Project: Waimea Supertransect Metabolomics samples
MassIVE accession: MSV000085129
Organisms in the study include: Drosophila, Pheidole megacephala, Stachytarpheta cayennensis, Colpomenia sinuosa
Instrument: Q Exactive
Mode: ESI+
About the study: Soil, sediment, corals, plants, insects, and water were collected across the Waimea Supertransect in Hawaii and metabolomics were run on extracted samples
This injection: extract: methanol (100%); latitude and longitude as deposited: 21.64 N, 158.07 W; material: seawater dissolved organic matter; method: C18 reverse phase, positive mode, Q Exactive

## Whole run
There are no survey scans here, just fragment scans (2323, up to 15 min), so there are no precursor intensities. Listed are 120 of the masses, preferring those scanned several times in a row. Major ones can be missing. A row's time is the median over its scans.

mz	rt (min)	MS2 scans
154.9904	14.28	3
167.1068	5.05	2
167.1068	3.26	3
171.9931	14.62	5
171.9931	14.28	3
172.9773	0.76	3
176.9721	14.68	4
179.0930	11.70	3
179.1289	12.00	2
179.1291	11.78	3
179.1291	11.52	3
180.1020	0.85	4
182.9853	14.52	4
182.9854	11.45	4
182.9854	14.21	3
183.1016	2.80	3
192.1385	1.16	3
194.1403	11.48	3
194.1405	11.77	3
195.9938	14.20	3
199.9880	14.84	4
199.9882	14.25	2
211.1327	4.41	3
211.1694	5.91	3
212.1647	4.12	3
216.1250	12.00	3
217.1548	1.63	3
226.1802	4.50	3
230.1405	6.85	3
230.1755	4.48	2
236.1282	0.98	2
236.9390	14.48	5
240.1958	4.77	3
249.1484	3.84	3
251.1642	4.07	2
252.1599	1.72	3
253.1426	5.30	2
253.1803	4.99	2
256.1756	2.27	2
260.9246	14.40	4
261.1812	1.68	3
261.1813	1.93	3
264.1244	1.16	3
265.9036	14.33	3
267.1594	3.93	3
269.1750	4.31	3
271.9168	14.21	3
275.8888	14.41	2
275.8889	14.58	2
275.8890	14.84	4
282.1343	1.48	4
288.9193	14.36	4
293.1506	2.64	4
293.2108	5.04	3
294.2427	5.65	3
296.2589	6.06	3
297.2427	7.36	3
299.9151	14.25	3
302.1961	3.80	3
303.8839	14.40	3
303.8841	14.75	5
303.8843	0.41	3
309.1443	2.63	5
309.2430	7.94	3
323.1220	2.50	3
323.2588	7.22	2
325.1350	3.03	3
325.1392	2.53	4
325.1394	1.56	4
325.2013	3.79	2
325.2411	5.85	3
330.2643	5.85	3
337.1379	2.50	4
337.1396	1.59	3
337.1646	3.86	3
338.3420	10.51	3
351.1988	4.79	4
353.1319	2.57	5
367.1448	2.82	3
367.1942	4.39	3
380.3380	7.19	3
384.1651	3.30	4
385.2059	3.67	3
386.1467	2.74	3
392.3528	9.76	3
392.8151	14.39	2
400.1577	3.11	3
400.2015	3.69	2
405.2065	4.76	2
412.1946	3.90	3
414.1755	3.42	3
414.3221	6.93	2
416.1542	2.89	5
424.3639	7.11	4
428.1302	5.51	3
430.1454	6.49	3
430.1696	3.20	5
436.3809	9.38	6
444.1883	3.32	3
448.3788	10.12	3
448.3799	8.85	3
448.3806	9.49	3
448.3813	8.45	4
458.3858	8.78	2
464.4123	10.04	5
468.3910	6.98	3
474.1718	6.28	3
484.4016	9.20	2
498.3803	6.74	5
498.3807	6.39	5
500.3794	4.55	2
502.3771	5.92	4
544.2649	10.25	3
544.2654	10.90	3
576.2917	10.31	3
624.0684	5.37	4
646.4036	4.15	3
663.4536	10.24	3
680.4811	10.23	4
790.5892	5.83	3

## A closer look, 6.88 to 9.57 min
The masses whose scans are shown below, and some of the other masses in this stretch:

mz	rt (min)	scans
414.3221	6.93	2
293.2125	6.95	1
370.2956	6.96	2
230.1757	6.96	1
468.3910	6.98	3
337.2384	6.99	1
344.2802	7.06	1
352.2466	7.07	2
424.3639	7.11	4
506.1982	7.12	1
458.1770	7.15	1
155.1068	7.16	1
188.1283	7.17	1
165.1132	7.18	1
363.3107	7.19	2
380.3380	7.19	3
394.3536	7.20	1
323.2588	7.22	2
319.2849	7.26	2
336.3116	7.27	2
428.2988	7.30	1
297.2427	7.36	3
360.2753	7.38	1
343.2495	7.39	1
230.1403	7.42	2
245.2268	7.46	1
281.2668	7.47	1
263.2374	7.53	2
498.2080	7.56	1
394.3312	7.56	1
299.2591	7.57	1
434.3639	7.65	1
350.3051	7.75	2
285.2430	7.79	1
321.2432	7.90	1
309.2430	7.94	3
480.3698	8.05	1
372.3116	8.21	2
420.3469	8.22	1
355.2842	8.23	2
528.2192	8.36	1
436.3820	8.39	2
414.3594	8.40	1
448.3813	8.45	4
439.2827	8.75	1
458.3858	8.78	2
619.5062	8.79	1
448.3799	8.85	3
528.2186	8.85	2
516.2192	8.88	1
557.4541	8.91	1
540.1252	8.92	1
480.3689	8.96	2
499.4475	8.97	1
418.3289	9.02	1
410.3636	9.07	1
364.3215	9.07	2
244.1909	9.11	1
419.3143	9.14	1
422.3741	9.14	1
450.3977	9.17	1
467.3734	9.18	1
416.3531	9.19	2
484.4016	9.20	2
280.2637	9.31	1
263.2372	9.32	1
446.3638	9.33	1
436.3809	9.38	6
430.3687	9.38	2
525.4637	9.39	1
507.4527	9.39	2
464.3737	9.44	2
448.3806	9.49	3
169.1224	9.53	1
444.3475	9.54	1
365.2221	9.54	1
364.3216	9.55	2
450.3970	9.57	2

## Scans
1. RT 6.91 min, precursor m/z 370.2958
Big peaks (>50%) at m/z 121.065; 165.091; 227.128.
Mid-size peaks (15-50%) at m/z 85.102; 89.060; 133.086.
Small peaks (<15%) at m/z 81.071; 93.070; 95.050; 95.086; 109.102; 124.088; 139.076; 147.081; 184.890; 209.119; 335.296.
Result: Fragments: 227.128 C12H19O4+, 121.065 C8H9O+. Ion C21H40NO4+, likely [M+NH4]+ of C21H36O4; structure open. Confidence 0.98. Likely class: Phenol ethers.
Ranked candidates for C21H36O4 [M+NH4]+: CCCCCCC(C)(C)c1ccc(OCCOCCOCCO)cc1: 0.29; none of these: 0.71

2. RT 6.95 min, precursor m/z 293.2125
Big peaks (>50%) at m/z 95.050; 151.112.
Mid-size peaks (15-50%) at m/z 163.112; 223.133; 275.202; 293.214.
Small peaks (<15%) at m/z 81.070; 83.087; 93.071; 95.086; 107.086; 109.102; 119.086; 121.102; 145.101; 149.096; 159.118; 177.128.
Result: Fragments: 151.112 C10H15O+, 95.050 C6H7O+. Ion formula C18H29O3+; adduct and structure open. May be an in-source fragment. Confidence 1.00.

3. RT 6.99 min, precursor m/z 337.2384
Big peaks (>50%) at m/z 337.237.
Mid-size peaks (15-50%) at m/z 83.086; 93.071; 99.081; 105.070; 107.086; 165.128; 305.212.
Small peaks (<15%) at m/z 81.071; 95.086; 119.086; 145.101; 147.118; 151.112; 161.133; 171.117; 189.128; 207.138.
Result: Fragment formulas: 165.128 C11H17O+, 93.071 C7H9+, 83.086 C6H11+. Ion formula C20H33O4+; adduct and structure open. Confidence 1.00.

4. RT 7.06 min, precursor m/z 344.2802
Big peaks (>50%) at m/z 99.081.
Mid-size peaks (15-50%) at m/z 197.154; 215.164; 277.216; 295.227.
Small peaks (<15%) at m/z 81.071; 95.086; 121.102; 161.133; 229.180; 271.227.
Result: Assigned product ions: 277.216 C18H29O2+, 215.164 C12H23O3+, 197.154 C12H21O2+, 99.081 C6H11O+. Ion formula C19H38NO4+; adduct and structure open. Confidence 0.99.

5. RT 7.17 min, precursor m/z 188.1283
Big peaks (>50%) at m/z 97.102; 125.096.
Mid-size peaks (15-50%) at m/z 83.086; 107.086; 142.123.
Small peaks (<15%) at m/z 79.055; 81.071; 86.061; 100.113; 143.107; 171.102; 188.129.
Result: Assigned ions: 125.096 C8H13O+, 97.102 C7H13+, 83.086 C6H11+. Ion formula C9H18NO3+; adduct and structure open. Confidence 1.00.

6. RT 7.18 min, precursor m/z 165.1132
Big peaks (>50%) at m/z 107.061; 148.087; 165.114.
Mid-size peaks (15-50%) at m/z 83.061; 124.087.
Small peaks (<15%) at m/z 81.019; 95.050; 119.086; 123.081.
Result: Peaks explained: 148.087 C8H10N3+, 124.087 C6H10N3+, 107.061 C6H7N2+, 83.061 C4H7N2+. Ion formula C8H13N4+; adduct and structure open. Confidence 1.00.

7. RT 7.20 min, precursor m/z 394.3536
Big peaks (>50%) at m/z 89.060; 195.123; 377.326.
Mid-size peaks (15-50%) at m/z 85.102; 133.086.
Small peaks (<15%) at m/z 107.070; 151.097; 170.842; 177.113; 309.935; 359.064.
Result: Fragments: 195.123 C8H19O5+, 151.097 C6H15O4+, 107.070 C4H11O3+, 85.102 C6H13+. Ion C21H48NO5+, likely [M+NH4]+ of C21H44O5; structure open. Confidence 0.94. Likely class: Organooxygen compounds.
Ranked candidates for C21H44O5 [M+NH4]+: 2-[2-[2-(2-tridecoxyethoxy)ethoxy]ethoxy]ethanol, CCCCCCCCCCCCCOCCOCCOCCOCCO: 0.13; 2-[2-[2-(2-tridecan-7-yloxyethoxy)ethoxy]ethoxy]ethanol, CCCCCCC(CCCCCC)OCCOCCOCCOCCO: 0.06; CCCCCCCCCCCC(C)OCCOCCOCCOCCO (in silico): 0.04; none of these: 0.77

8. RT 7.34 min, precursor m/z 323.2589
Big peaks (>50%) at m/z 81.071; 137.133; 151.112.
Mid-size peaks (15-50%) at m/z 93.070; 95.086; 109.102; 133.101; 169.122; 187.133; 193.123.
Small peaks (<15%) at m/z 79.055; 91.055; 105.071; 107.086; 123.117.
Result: Assigned ions: 151.112 C10H15O+, 137.133 C10H17+, 133.101 C10H13+, 81.071 C6H9+. Ion C20H35O3+, likely [M+H]+ of C20H34O3; structure open. Confidence 0.77. Likely class: Prenol lipids.

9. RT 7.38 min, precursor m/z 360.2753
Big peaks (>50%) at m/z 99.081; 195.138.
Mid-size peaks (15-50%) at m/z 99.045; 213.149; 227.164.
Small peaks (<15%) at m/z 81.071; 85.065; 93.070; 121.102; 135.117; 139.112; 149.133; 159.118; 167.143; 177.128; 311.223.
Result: Assigned product ions: 213.149 C12H21O3+, 195.138 C12H19O2+, 177.128 C12H17O+, 167.143 C11H19O+, 99.081 C6H11O+, 99.045 C5H7O2+. Ion C19H38NO5+, likely [M+NH4]+ of C19H34O5; structure open. Confidence 0.91.

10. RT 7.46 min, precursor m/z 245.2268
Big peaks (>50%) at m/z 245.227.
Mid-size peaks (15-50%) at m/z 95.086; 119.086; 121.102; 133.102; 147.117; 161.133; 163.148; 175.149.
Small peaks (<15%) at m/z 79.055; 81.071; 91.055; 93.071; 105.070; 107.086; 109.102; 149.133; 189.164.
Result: Assigned ions: 161.133 C12H17+, 147.117 C11H15+, 133.102 C10H13+. Ion formula C18H29+; adduct and structure open. Confidence 1.00.

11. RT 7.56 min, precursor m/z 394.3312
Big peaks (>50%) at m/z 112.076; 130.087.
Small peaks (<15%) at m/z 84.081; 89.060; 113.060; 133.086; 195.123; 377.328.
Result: Peaks explained: 130.087 C6H12NO2+, 113.060 C6H9O2+, 112.076 C6H10NO+, 84.081 C5H10N+. Ion C24H44NO3+, likely [M+H]+ of C24H43NO3; structure open. Confidence 0.85.

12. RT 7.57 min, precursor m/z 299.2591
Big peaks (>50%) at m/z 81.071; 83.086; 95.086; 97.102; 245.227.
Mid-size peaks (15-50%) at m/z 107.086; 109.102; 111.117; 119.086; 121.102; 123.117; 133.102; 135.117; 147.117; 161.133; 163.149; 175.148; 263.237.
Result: Precursor loses 3 H2O to 245.227. Peaks explained: 245.227 C18H29+, 97.102 C7H13+, 83.086 C6H11+. Ion formula C18H35O3+; adduct and structure open. Confidence 1.00.

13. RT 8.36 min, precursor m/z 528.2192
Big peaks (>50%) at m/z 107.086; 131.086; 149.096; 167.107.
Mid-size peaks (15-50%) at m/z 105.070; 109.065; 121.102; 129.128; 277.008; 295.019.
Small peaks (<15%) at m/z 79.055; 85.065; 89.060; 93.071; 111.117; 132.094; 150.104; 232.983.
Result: By mass alone: 131.086 C10H11+, 121.102 C9H13+, 109.065 C7H9O+, 107.086 C8H11+, 105.070 C8H9+. Ranked ion formulas (unconfirmed): C23H34N3O11+, score 0.39. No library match.

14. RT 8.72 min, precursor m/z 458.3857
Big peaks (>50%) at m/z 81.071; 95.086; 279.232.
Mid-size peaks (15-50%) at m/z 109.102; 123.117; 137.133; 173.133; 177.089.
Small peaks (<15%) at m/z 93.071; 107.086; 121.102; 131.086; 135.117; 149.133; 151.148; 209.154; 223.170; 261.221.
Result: By mass alone: 137.133 C10H17+, 123.117 C9H15+, 109.102 C8H13+, 95.086 C7H11+, 81.071 C6H9+. Ranked ion formulas (unconfirmed): C26H52NO5+, score 0.33. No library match.

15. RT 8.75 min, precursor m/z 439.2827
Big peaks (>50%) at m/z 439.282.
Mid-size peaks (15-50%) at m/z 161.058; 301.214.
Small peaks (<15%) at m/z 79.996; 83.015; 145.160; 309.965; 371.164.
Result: Fragment formulas: 301.214 C18H30NaO2+, 161.058 C8H10NaO2+. Ion C26H40NaO4+, likely [M+Na]+ of C26H40O4; structure open. Confidence 0.74.

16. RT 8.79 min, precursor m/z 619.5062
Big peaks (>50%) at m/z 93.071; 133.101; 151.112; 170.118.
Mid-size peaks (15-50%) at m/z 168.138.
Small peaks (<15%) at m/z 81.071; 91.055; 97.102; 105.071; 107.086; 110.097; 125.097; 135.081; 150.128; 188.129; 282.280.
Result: By mass alone: 133.101 C10H13+, 110.097 C7H12N+, 107.086 C8H11+, 93.071 C7H9+, 91.055 C7H7+. Ranked ion formulas (unconfirmed): C37H67N2O5+, score 0.38. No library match.

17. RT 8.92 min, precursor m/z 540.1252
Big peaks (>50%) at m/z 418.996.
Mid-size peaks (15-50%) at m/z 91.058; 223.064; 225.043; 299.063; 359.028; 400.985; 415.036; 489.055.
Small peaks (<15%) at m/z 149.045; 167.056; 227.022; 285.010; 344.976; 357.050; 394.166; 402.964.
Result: Reads as siloxane background ion. Confidence 0.95.

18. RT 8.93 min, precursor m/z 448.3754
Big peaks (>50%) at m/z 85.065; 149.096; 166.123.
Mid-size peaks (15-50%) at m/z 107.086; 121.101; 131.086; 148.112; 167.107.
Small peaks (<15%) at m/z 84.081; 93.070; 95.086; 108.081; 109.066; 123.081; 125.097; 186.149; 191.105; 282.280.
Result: By mass alone: 148.112 C10H14N+, 131.086 C10H11+, 121.101 C9H13+, 107.086 C8H11+, 85.065 C5H9O+. Ranked ion formulas (unconfirmed): C23H50N3O5+, score 0.25. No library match.

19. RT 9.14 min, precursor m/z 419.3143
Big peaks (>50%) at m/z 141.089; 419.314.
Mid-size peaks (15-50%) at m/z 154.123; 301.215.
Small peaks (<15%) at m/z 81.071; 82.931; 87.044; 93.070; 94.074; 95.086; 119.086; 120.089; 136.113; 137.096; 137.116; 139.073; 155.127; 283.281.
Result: By mass alone: 136.113 C9H14N+, 119.086 C9H11+, 95.086 C7H11+, 93.070 C7H9+, 81.071 C6H9+. No formula scored well. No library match.

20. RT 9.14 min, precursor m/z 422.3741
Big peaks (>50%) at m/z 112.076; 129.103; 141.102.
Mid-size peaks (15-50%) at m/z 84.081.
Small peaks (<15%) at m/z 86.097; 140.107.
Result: Ranked ion formulas (unconfirmed): C25H48N3O2+, score 0.81. The first would be C25H47N3O2 as [M+H]+. If C25H48N3O2+: assigned product ions: 141.102 C7H13N2O+, 129.103 C6H13N2O+. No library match.

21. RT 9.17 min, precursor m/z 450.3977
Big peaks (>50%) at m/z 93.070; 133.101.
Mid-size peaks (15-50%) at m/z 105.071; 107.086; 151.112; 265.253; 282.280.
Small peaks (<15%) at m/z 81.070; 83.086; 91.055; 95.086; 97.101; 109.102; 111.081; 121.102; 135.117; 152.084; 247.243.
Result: By mass alone: 133.101 C10H13+, 107.086 C8H11+, 105.071 C8H9+, 93.070 C7H9+, 91.055 C7H7+. No formula scored well. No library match.

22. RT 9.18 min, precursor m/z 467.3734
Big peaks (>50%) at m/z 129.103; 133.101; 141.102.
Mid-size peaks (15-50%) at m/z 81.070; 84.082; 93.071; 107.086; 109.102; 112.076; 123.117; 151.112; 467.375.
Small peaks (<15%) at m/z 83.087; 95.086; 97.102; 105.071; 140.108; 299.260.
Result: By mass alone: 133.101 C10H13+, 129.103 C6H13N2O+, 112.076 C6H10NO+, 109.102 C8H13+, 93.071 C7H9+. No formula scored well. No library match.

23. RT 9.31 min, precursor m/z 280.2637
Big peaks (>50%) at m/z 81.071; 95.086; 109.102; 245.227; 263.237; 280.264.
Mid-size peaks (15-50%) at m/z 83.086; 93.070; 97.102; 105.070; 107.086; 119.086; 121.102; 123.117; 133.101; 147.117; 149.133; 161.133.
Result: Precursor loses NH3 to 263.237, H2O + NH3 to 245.227. Fragment formulas: 95.086 C7H11+, 81.071 C6H9+. Probably FA 18:2 amide, C18H33NO, as [M+H]+. Confidence 0.79.

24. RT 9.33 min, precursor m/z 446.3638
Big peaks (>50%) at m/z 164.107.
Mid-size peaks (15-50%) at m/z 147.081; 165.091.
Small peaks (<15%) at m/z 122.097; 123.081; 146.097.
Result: Assigned product ions: 165.091 C10H13O2+, 164.107 C10H14NO+, 147.081 C10H11O+. Ion formula C28H48NO3+; adduct and structure open. Confidence 0.99.

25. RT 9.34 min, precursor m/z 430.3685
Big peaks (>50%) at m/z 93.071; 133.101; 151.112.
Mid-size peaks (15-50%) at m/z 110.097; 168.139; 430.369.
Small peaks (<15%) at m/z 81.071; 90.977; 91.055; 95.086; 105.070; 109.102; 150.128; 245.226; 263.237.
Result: Fragments: 168.139 C10H18NO+, 151.112 C10H15O+, 150.128 C10H16N+, 133.101 C10H13+, 110.097 C7H12N+, 93.071 C7H9+. Ion formula C28H48NO2+; adduct and structure open. Confidence 1.00.

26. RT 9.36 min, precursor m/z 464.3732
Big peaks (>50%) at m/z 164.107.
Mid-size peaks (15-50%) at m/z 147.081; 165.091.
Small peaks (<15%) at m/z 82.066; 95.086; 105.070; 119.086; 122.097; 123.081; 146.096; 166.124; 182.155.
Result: Fragment formulas: 165.091 C10H13O2+, 164.107 C10H14NO+, 147.081 C10H11O+, 123.081 C8H11O+. Ion formula C28H50NO4+; adduct and structure open. Confidence 0.94.

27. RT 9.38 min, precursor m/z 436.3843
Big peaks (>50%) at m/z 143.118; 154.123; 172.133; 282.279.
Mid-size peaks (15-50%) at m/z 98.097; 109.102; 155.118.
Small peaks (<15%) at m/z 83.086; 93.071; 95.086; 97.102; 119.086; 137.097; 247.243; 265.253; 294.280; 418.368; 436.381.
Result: By mass alone: 109.102 C8H13+, 98.097 C6H12N+, 95.086 C7H11+, 93.071 C7H9+, 83.086 C6H11+. No formula scored well. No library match.

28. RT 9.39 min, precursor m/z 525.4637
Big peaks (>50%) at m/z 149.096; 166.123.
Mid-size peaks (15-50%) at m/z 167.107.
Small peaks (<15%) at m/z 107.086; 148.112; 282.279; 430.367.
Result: Peaks explained: 167.107 C10H15O2+, 166.123 C10H16NO+, 149.096 C10H13O+. Ion formula C31H61N2O4+; adduct and structure open. Confidence 0.91.

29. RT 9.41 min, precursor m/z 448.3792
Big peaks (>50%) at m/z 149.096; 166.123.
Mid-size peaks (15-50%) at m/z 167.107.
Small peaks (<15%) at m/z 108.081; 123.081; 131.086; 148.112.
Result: Fragment formulas: 167.107 C10H15O2+, 166.123 C10H16NO+, 149.096 C10H13O+. Ion formula C28H50NO3+; adduct and structure open. Confidence 0.99.

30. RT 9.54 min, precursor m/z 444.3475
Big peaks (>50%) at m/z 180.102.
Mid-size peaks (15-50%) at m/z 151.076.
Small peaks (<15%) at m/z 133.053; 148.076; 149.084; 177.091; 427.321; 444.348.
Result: Peaks explained: 180.102 C10H14NO2+, 177.091 C11H13O2+, 151.076 C9H11O2+, 148.076 C9H10NO+. Ion formula C28H46NO3+; adduct and structure open. Confidence 0.96.

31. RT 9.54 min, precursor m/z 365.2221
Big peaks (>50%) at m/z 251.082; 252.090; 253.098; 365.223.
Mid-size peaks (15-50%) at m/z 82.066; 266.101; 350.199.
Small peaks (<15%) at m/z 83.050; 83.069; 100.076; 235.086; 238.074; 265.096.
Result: Fragments: 253.098 C15H13N2O2+, 251.082 C15H11N2O2+, 100.076 C5H10NO+, 83.050 C5H7O+, 82.066 C5H8N+. Ion C23H29N2O2+, likely [M+H]+ of C23H28N2O2; structure open. Confidence 0.96. Likely class: Anthracenes.
Ranked candidates for C23H28N2O2 [M+H]+: 1-(methylamino)-4-(octylamino)anthracene-9,10-dione, CCCCCCCCNc1ccc(NC)c2c1C(=O)c1ccccc1C2=O: 0.47; 1-(2-ethylhexylamino)-4-(methylamino)anthracene-9,10-dione, CCCCC(CC)CNc1ccc(NC)c2c1C(=O)c1ccccc1C2=O: 0.18; none of these: 0.35

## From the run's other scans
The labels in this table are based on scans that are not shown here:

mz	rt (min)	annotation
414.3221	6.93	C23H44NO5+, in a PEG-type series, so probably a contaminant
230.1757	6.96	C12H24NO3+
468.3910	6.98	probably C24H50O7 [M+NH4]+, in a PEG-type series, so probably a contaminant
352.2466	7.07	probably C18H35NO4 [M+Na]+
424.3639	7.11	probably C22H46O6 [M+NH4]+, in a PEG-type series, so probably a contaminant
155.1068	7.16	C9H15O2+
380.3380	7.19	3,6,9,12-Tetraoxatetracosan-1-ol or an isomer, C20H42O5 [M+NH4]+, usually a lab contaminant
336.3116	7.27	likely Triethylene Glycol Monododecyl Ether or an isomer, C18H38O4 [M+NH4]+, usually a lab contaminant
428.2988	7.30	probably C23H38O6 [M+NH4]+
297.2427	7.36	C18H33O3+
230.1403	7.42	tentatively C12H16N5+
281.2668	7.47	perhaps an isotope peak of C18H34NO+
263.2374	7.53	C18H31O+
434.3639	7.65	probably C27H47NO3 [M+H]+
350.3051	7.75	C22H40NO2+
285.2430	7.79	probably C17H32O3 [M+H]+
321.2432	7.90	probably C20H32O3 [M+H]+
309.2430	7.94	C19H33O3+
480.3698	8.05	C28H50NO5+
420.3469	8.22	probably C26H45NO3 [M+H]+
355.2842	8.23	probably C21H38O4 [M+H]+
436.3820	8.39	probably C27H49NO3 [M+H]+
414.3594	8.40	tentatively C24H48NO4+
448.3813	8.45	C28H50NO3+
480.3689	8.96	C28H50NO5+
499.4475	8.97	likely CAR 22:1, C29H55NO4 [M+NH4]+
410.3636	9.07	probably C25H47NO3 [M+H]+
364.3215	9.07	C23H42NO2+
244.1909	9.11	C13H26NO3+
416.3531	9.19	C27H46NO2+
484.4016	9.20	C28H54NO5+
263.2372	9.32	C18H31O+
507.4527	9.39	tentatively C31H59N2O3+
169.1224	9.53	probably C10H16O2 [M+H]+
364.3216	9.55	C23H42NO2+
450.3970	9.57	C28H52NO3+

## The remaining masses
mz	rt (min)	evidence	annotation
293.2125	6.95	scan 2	C18H29O3+
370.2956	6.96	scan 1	probably C21H36O4 [M+NH4]+, in a PEG-type series, so probably a contaminant
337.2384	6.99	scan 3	C20H33O4+
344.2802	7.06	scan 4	C19H38NO4+
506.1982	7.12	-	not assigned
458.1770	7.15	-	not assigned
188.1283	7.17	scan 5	C9H18NO3+
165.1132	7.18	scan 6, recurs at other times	C8H13N4+ (perhaps background, or a peak's tail)
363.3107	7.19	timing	probably [M+H]+ of the molecule that gives 380.3380 (3,6,9,12-Tetraoxatetracosan-1-ol or an isomer), usually a lab contaminant
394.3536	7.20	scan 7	probably C21H44O5 [M+NH4]+
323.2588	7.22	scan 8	probably C20H34O3 [M+H]+
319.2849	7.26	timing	probably [M+H]+ of the molecule that gives 336.3116 (likely Triethylene Glycol Monododecyl Ether or an isomer), usually a lab contaminant
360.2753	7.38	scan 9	probably C19H34O5 [M+NH4]+
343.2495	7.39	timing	probably [M+H]+ of the molecule that gives 360.2753 (C19H34O5)
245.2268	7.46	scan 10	C18H29+
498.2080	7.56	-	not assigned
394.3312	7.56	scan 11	probably C24H43NO3 [M+H]+
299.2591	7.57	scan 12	C18H35O3+
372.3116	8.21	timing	probably [M+NH4]+ of the molecule that gives 355.2842 (C21H38O4)
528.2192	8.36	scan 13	not assigned
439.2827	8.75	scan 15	probably C26H40O4 [M+Na]+
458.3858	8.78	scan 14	not assigned
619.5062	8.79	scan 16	not assigned
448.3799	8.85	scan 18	not assigned
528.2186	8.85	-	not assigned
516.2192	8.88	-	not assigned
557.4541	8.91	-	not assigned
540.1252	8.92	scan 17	probably a siloxane background ion
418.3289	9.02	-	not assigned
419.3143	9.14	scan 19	not assigned
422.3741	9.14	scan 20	not assigned
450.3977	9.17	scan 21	not assigned
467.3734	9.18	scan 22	not assigned
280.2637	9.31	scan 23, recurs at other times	likely FA 18:2 amide, C18H33NO [M+H]+ (perhaps background, or a peak's tail)
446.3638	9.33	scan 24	C28H48NO3+
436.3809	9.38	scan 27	not assigned
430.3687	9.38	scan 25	C28H48NO2+
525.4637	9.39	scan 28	C31H61N2O4+
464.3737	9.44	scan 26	C28H50NO4+
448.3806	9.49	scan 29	C28H50NO3+
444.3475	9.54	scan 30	C28H46NO3+
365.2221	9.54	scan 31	probably C23H28N2O2 [M+H]+

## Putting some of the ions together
- At 7.19 min, 2 masses probably come from one molecule, 3,6,9,12-Tetraoxatetracosan-1-ol or an isomer (C20H42O5), usually a lab contaminant: 380.3380 [M+NH4]+ and 363.3107 [M+H]+.
- At 7.27 min, 2 masses probably come from one molecule, likely Triethylene Glycol Monododecyl Ether or an isomer (C18H38O4), usually a lab contaminant: 336.3116 [M+NH4]+ and 319.2849 [M+H]+.
- At 7.38 min, 2 masses probably come from one molecule, C19H34O5: 360.2753 [M+NH4]+ and 343.2495 [M+H]+.
- At 8.23 min, 2 masses probably come from one molecule, C21H38O4: 355.2842 [M+H]+ and 372.3116 [M+NH4]+.